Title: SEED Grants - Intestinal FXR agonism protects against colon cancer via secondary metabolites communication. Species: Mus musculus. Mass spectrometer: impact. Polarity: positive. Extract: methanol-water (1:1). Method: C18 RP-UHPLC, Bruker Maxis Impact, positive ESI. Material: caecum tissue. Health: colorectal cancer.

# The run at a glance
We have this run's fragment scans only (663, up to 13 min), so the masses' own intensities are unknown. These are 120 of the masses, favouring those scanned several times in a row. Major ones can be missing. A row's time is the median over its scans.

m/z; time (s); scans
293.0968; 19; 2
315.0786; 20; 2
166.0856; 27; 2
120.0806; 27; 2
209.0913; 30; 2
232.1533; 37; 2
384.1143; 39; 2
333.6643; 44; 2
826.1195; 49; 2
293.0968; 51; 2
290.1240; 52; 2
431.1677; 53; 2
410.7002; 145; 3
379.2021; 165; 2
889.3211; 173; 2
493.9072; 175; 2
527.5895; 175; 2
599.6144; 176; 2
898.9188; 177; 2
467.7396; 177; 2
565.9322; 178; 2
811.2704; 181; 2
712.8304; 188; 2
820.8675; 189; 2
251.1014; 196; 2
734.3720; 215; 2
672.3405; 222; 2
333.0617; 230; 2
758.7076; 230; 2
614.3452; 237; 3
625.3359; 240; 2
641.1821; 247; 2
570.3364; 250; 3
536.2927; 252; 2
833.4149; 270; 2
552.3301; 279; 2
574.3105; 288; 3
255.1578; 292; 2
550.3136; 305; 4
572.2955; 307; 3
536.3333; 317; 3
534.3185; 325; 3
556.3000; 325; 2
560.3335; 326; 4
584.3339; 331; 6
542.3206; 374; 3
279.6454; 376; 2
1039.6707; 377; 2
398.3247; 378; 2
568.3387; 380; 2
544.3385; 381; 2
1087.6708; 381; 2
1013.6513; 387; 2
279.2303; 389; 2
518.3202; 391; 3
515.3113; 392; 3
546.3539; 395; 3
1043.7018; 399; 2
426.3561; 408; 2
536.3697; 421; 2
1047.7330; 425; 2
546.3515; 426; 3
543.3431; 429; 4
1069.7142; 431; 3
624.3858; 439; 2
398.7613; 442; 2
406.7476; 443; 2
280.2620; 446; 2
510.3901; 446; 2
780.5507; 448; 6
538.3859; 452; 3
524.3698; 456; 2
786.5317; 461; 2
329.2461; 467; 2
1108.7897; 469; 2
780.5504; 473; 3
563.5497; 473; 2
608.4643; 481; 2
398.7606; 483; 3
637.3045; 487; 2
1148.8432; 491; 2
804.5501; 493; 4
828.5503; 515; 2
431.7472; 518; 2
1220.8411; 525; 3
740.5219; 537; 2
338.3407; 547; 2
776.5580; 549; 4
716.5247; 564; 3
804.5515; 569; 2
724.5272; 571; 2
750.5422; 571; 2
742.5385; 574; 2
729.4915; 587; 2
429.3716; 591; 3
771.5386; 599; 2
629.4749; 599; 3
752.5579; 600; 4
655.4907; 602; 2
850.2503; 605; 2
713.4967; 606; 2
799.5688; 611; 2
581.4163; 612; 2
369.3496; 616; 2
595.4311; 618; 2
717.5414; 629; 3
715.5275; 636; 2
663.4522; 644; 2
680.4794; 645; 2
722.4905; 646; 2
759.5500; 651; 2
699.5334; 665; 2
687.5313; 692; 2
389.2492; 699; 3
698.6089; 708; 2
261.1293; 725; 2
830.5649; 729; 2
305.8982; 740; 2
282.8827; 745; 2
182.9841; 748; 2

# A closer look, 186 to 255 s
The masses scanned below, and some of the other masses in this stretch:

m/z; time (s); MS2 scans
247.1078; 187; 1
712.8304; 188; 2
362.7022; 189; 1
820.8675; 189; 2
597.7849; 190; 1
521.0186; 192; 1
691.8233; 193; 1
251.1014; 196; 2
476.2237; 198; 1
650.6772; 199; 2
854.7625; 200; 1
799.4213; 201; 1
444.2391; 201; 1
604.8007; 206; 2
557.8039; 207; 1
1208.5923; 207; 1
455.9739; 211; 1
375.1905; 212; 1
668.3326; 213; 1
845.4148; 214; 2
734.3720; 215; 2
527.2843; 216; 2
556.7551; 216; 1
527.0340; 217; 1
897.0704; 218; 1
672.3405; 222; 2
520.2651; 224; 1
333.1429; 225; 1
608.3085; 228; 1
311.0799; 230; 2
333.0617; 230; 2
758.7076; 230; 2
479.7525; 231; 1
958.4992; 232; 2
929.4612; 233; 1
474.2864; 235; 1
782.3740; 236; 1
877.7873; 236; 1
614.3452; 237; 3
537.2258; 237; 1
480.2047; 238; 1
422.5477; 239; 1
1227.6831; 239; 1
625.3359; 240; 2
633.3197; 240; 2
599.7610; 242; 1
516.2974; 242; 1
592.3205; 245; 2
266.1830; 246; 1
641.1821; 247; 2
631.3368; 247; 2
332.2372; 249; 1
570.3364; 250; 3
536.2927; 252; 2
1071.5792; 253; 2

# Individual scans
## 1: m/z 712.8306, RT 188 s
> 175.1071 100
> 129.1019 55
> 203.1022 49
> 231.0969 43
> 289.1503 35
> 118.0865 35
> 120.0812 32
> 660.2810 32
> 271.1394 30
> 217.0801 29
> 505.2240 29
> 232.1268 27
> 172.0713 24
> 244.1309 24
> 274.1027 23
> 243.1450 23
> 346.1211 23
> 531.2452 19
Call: Low-mass fragments fit 129.1019 C6H13N2O+, 120.0812 C8H10N+, 118.0865 C5H12NO2+.

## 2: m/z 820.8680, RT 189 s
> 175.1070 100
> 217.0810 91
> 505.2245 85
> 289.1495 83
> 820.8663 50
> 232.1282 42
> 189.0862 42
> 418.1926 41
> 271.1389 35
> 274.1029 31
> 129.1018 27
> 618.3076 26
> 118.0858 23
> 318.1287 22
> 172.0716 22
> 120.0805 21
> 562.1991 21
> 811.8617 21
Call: Low-mass fragments fit 129.1018 C6H13N2O+, 120.0805 C8H10N+, 118.0858 C5H12NO2+.

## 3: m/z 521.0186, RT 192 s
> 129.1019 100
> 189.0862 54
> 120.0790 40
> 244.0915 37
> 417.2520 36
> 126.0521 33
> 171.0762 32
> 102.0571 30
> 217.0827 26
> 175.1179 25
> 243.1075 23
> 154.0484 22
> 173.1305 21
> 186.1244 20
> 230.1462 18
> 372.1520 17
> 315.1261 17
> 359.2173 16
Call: Low-mass fragments fit 171.0762 C7H11N2O3+, 129.1019 C6H13N2O+.

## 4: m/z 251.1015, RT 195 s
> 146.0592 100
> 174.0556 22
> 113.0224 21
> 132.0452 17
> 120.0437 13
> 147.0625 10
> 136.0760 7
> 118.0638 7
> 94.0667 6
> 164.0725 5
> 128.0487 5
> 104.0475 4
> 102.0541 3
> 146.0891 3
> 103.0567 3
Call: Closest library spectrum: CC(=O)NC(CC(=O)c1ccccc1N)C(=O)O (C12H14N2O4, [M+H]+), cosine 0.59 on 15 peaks; too weak to name it. Ranked ion formulas (unconfirmed): C12H15N2O4+ 0.42. Low-mass fragments fit 136.0760 C8H10NO+, 113.0224 C5H5O3+.

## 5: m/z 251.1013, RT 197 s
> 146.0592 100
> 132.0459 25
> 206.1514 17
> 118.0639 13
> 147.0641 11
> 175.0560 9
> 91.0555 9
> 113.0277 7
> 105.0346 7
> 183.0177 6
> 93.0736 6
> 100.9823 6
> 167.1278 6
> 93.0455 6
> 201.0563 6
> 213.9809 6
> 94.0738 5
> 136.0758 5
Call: Ion formula probably C12H15N2O4+. (p = 0.66).
Assigned peaks: m/z 118.0639 C8H8N+ | m/z 136.0758 C8H10NO+ | m/z 146.0592 C9H8NO+

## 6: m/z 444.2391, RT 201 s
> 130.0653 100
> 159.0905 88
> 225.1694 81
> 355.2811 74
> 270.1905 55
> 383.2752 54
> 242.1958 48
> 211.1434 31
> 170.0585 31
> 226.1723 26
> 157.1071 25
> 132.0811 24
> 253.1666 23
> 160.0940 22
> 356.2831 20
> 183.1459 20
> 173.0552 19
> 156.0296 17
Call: Low-mass fragments fit 173.0552 C6H9N2O4+, 159.0905 C10H11N2+, 157.1071 C6H13N4O+, 132.0811 C9H10N+, 130.0653 C9H8N+.

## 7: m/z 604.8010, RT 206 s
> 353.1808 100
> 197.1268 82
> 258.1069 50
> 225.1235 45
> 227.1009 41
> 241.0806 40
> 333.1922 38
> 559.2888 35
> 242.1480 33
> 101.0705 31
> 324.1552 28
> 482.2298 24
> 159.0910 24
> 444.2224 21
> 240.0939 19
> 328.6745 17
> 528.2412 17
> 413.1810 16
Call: Low-mass fragments fit 159.0910 C10H11N2+, 101.0705 C4H9N2O+.

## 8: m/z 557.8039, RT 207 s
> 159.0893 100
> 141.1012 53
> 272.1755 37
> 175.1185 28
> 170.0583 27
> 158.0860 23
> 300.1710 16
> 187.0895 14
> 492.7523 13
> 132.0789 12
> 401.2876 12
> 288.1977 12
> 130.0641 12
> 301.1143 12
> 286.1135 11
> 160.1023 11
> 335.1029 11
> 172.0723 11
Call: Low-mass fragments fit 130.0641 C9H8N+.

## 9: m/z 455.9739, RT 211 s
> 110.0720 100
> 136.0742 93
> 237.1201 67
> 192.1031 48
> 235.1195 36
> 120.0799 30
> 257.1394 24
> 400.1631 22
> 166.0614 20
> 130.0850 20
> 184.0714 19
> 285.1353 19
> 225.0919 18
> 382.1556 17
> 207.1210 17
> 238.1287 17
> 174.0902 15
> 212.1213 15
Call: Low-mass fragments fit 120.0799 C8H10N+.

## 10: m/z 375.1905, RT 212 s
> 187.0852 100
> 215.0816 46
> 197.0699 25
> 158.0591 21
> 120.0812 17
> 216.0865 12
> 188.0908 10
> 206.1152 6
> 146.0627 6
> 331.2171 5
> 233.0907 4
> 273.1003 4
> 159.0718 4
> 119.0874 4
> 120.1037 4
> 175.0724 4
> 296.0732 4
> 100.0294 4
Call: Ion formula probably C20H27N2O5+. (p = 0.54).
Assigned peaks: m/z 120.0812 C8H10N+ | m/z 158.0591 C10H8NO+ | m/z 187.0852 C11H11N2O+ | m/z 197.0699 C12H9N2O+ | m/z 215.0816 C12H11N2O2+ | m/z 233.0907 C12H13N2O3+ | m/z 273.1003 C18H13N2O+

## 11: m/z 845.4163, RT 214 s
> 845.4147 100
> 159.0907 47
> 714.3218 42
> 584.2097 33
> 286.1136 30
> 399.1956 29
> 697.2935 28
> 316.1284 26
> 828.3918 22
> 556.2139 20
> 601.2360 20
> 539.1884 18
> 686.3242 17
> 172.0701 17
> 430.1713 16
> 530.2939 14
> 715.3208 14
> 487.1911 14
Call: Ion formula probably C46H58N6NaO8+. Another ion of the same compound would help confirm this. (p = 0.61).
Assigned peaks: m/z 159.0907 C10H11N2+ | m/z 286.1136 C10H16N5O5+ | m/z 556.2139 C28H31N5NaO6+ | m/z 714.3218 C40H45N5NaO6+ | m/z 828.3918 C46H55N5NaO8+ (NH3 lost) | m/z 845.4147 C46H58N6NaO8+ (precursor)

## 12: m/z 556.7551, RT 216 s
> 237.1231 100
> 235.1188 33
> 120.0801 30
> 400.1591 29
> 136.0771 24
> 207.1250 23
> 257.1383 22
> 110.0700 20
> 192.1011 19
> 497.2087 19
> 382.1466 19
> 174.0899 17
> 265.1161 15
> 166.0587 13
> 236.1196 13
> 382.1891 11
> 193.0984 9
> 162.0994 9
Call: Low-mass fragments fit 120.0801 C8H10N+.

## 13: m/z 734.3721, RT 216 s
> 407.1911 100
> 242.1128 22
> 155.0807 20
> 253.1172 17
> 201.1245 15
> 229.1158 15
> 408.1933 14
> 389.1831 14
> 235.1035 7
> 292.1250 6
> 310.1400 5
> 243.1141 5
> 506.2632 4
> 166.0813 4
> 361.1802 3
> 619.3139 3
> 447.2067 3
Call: Ion formula probably C34H52N7O11+. (p = 0.59).
Assigned peaks: m/z 155.0807 C7H11N2O2+ | m/z 201.1245 C12H15N3+• | m/z 229.1158 C8H15N5O3+• | m/z 235.1035 C7H15N4O5+ | m/z 242.1128 C10H16N3O4+ | m/z 253.1172 C12H17N2O4+ | m/z 292.1250 C9H18N5O6+ | m/z 506.2632 C29H36N3O5+

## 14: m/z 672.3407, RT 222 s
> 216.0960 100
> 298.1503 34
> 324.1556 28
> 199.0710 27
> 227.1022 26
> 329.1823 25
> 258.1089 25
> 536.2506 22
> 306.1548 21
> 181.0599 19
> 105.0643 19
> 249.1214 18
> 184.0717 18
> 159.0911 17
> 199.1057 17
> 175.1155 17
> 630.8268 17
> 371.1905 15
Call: Low-mass fragments fit 159.0911 C10H11N2+.

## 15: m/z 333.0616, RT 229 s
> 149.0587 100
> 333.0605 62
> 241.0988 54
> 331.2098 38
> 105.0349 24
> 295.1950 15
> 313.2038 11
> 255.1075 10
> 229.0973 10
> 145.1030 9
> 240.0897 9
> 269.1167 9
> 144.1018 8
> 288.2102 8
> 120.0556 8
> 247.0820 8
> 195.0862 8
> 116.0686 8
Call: [M+Na]+ of C12H14N4O4S, probably Sulfadimethoxine, COc1cc(NS(=O)(=O)c2ccc(N)cc2)nc(OC)n1. (p = 0.74). Class: Benzene and substituted derivatives. Another ion of the same compound would help confirm this.
Assigned peaks: m/z 120.0556 C6H6N3+ | m/z 149.0587 C9H9O2+ | m/z 247.0820 C11H11N4O3+ (CH3NaOS lost) | m/z 333.0605 C12H14N4NaO4S+ (precursor)

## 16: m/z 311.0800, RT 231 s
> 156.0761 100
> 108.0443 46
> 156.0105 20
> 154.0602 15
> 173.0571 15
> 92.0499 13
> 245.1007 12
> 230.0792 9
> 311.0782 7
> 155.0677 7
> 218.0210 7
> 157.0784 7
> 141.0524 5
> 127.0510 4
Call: Appears at about the same time as scan 15, and the two masses fit one molecule, C12H14N4O4S, as [M+Na]+ there and [M+H]+ here. [M+H]+ of C12H14N4O4S, probably Sulfadimethoxine, COc1cc(NS(=O)(=O)c2ccc(N)cc2)nc(OC)n1. (p = 0.78). Class: Benzene and substituted derivatives.
Chance of each structure for C12H14N4O4S [M+H]+: 78% Sulfadimethoxine, COc1cc(NS(=O)(=O)c2ccc(N)cc2)nc(OC)n1 | 9% sulphamoprine, COc1cc(OC)nc(NS(=O)(=O)c2ccc(N)cc2)n1 | 5% Sulfadoxine, COc1ncnc(NS(=O)(=O)c2ccc(N)cc2)c1OC | 8% none of these
Assigned peaks: m/z 92.0499 C6H6N+ (*c1ccc(N)cc1) | m/z 108.0443 C6H6NO+ | m/z 154.0602 C6H8N3O2+ (*Nc1cc(OC)nc(OC)n1) | m/z 156.0105 C6H6NO2S+ (*S(=O)(=O)c1ccc(N)cc1) | m/z 156.0761 C6H10N3O2+ (*Nc1cc(OC)nc(OC)n1) | m/z 173.0571 C9H7N3O+• | m/z 311.0782 C12H15N4O4S+ (precursor)

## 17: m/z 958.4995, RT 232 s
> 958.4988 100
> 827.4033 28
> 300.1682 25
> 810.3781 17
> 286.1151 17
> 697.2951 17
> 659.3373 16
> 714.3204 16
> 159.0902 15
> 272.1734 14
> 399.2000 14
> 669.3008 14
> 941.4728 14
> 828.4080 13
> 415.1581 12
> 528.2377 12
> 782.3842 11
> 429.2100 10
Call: Losses from the precursor: NH3 to 941.4728.

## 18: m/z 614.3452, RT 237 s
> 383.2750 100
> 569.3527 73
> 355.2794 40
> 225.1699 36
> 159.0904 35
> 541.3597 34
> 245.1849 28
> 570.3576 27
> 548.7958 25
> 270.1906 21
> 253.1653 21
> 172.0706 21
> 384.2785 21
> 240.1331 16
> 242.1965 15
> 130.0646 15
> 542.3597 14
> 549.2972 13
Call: Low-mass fragments fit 172.0706 C6H10N3O3+, 159.0904 C10H11N2+, 130.0646 C9H8N+.

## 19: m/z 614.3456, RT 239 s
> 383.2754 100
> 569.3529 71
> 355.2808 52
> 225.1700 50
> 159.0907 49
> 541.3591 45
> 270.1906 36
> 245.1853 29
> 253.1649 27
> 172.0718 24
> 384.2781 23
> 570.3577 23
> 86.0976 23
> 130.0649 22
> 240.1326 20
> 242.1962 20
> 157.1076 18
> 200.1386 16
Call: Low-mass fragments fit 159.0907 C10H11N2+, 157.1076 C6H13N4O+, 130.0649 C9H8N+.

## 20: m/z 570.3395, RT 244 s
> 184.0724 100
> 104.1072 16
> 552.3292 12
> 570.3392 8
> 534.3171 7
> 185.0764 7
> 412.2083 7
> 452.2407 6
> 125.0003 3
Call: A weak lead: LPC 18:1;O3, C26H52NO10P, [M+H]+. (p = 0.92).
Assigned peaks: m/z 104.1072 C5H14NO+ | m/z 412.2083 C17H35NO8P+ | m/z 452.2407 C20H39NO8P+ | m/z 534.3171 C26H49NO8P+ (2 H2O lost) | m/z 552.3292 C26H51NO9P+ (H2O lost) | m/z 570.3392 C26H53NO10P+ (precursor)

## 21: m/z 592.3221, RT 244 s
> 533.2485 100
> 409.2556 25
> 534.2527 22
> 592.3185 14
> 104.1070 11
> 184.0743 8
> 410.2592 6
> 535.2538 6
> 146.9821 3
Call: Losses from the precursor: C3H9N to 533.2485. Low-mass fragments fit 104.1070 C5H14NO+.

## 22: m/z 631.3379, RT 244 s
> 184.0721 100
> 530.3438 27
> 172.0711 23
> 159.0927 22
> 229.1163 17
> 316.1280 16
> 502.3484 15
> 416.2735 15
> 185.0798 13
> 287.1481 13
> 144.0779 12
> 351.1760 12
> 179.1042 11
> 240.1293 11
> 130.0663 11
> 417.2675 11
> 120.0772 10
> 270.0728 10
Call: Low-mass fragments fit 172.0711 C6H10N3O3+.

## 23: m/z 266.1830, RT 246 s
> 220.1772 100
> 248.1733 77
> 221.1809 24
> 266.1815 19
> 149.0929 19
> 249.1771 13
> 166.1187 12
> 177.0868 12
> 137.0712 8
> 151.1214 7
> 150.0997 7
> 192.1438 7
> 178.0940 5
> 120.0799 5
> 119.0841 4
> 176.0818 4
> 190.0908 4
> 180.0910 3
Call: Ranked ion formulas (unconfirmed): C12H25N3NaO2+ 0.11. Losses from the precursor: H2O to 248.1733, CH2O2 to 220.1772.

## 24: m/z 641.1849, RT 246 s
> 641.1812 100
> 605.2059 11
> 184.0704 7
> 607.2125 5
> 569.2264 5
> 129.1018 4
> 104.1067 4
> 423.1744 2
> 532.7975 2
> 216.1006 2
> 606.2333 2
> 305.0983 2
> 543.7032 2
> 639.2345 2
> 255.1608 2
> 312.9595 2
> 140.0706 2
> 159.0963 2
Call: Low-mass fragments fit 140.0706 C7H10NO2+, 129.1018 C6H13N2O+, 104.1067 C5H14NO+.

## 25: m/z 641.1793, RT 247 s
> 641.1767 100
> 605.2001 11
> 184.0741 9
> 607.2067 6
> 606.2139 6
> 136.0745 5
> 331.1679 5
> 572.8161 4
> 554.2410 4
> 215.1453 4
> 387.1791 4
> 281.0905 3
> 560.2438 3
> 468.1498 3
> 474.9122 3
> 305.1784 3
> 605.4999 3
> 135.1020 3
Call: Low-mass fragments fit 135.1020 C6H15O3+.

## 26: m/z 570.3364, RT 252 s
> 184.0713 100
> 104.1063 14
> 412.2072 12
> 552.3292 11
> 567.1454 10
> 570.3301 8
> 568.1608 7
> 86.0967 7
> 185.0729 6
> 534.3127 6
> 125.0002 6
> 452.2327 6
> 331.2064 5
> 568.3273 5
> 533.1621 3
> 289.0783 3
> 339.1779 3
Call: Ion formula probably C26H53NO10P+. This scan alone may not settle the call.

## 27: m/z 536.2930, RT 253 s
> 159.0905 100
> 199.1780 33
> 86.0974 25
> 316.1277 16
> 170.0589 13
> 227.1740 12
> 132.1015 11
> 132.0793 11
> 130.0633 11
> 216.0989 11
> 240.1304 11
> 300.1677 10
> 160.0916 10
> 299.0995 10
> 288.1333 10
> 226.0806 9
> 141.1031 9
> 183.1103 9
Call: Low-mass fragments fit 159.0905 C10H11N2+, 132.1015 C6H14NO2+.

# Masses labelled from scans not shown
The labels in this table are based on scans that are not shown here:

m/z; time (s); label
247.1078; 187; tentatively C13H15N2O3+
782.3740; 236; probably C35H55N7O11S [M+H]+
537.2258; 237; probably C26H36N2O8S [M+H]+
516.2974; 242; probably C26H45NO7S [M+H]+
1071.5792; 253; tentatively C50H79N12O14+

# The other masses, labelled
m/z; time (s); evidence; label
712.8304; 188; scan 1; not assigned
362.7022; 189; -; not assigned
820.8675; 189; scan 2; not assigned
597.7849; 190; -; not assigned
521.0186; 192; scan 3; not assigned
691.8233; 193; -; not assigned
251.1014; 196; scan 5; tentatively C12H15N2O4+
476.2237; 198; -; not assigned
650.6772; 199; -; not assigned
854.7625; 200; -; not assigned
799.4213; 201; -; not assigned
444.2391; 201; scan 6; not assigned
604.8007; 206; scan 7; not assigned
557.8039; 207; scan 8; not assigned
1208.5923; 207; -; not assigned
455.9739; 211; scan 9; not assigned
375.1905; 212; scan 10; tentatively C20H27N2O5+
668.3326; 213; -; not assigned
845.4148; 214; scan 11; tentatively C46H58N6NaO8+
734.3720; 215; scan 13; tentatively C34H52N7O11+
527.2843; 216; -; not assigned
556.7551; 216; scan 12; not assigned
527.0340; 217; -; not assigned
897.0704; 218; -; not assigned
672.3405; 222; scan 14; not assigned
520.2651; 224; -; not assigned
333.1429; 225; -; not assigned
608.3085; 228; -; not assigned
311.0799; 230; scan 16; likely Sulfadimethoxine, C12H14N4O4S [M+H]+, often an added standard
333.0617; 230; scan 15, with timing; probably [M+Na]+ of the molecule that gives 311.0799 (likely Sulfadimethoxine), often an added standard
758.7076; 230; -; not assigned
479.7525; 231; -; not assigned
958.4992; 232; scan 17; not assigned
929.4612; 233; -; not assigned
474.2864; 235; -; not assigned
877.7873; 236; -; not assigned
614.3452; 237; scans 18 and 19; not assigned
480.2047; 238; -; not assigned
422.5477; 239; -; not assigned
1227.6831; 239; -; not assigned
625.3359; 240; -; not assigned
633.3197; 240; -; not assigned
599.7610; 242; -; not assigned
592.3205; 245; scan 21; not assigned
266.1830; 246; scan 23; not assigned
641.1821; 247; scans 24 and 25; not assigned
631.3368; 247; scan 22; not assigned
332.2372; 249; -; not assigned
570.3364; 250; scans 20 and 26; tentatively LPC 18:1;O3, C26H52NO10P [M+H]+
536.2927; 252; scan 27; not assigned

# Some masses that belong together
- At 230 s, 2 masses probably come from one molecule, likely Sulfadimethoxine (C12H14N4O4S), often an added standard: 311.0799 [M+H]+ and 333.0617 [M+Na]+.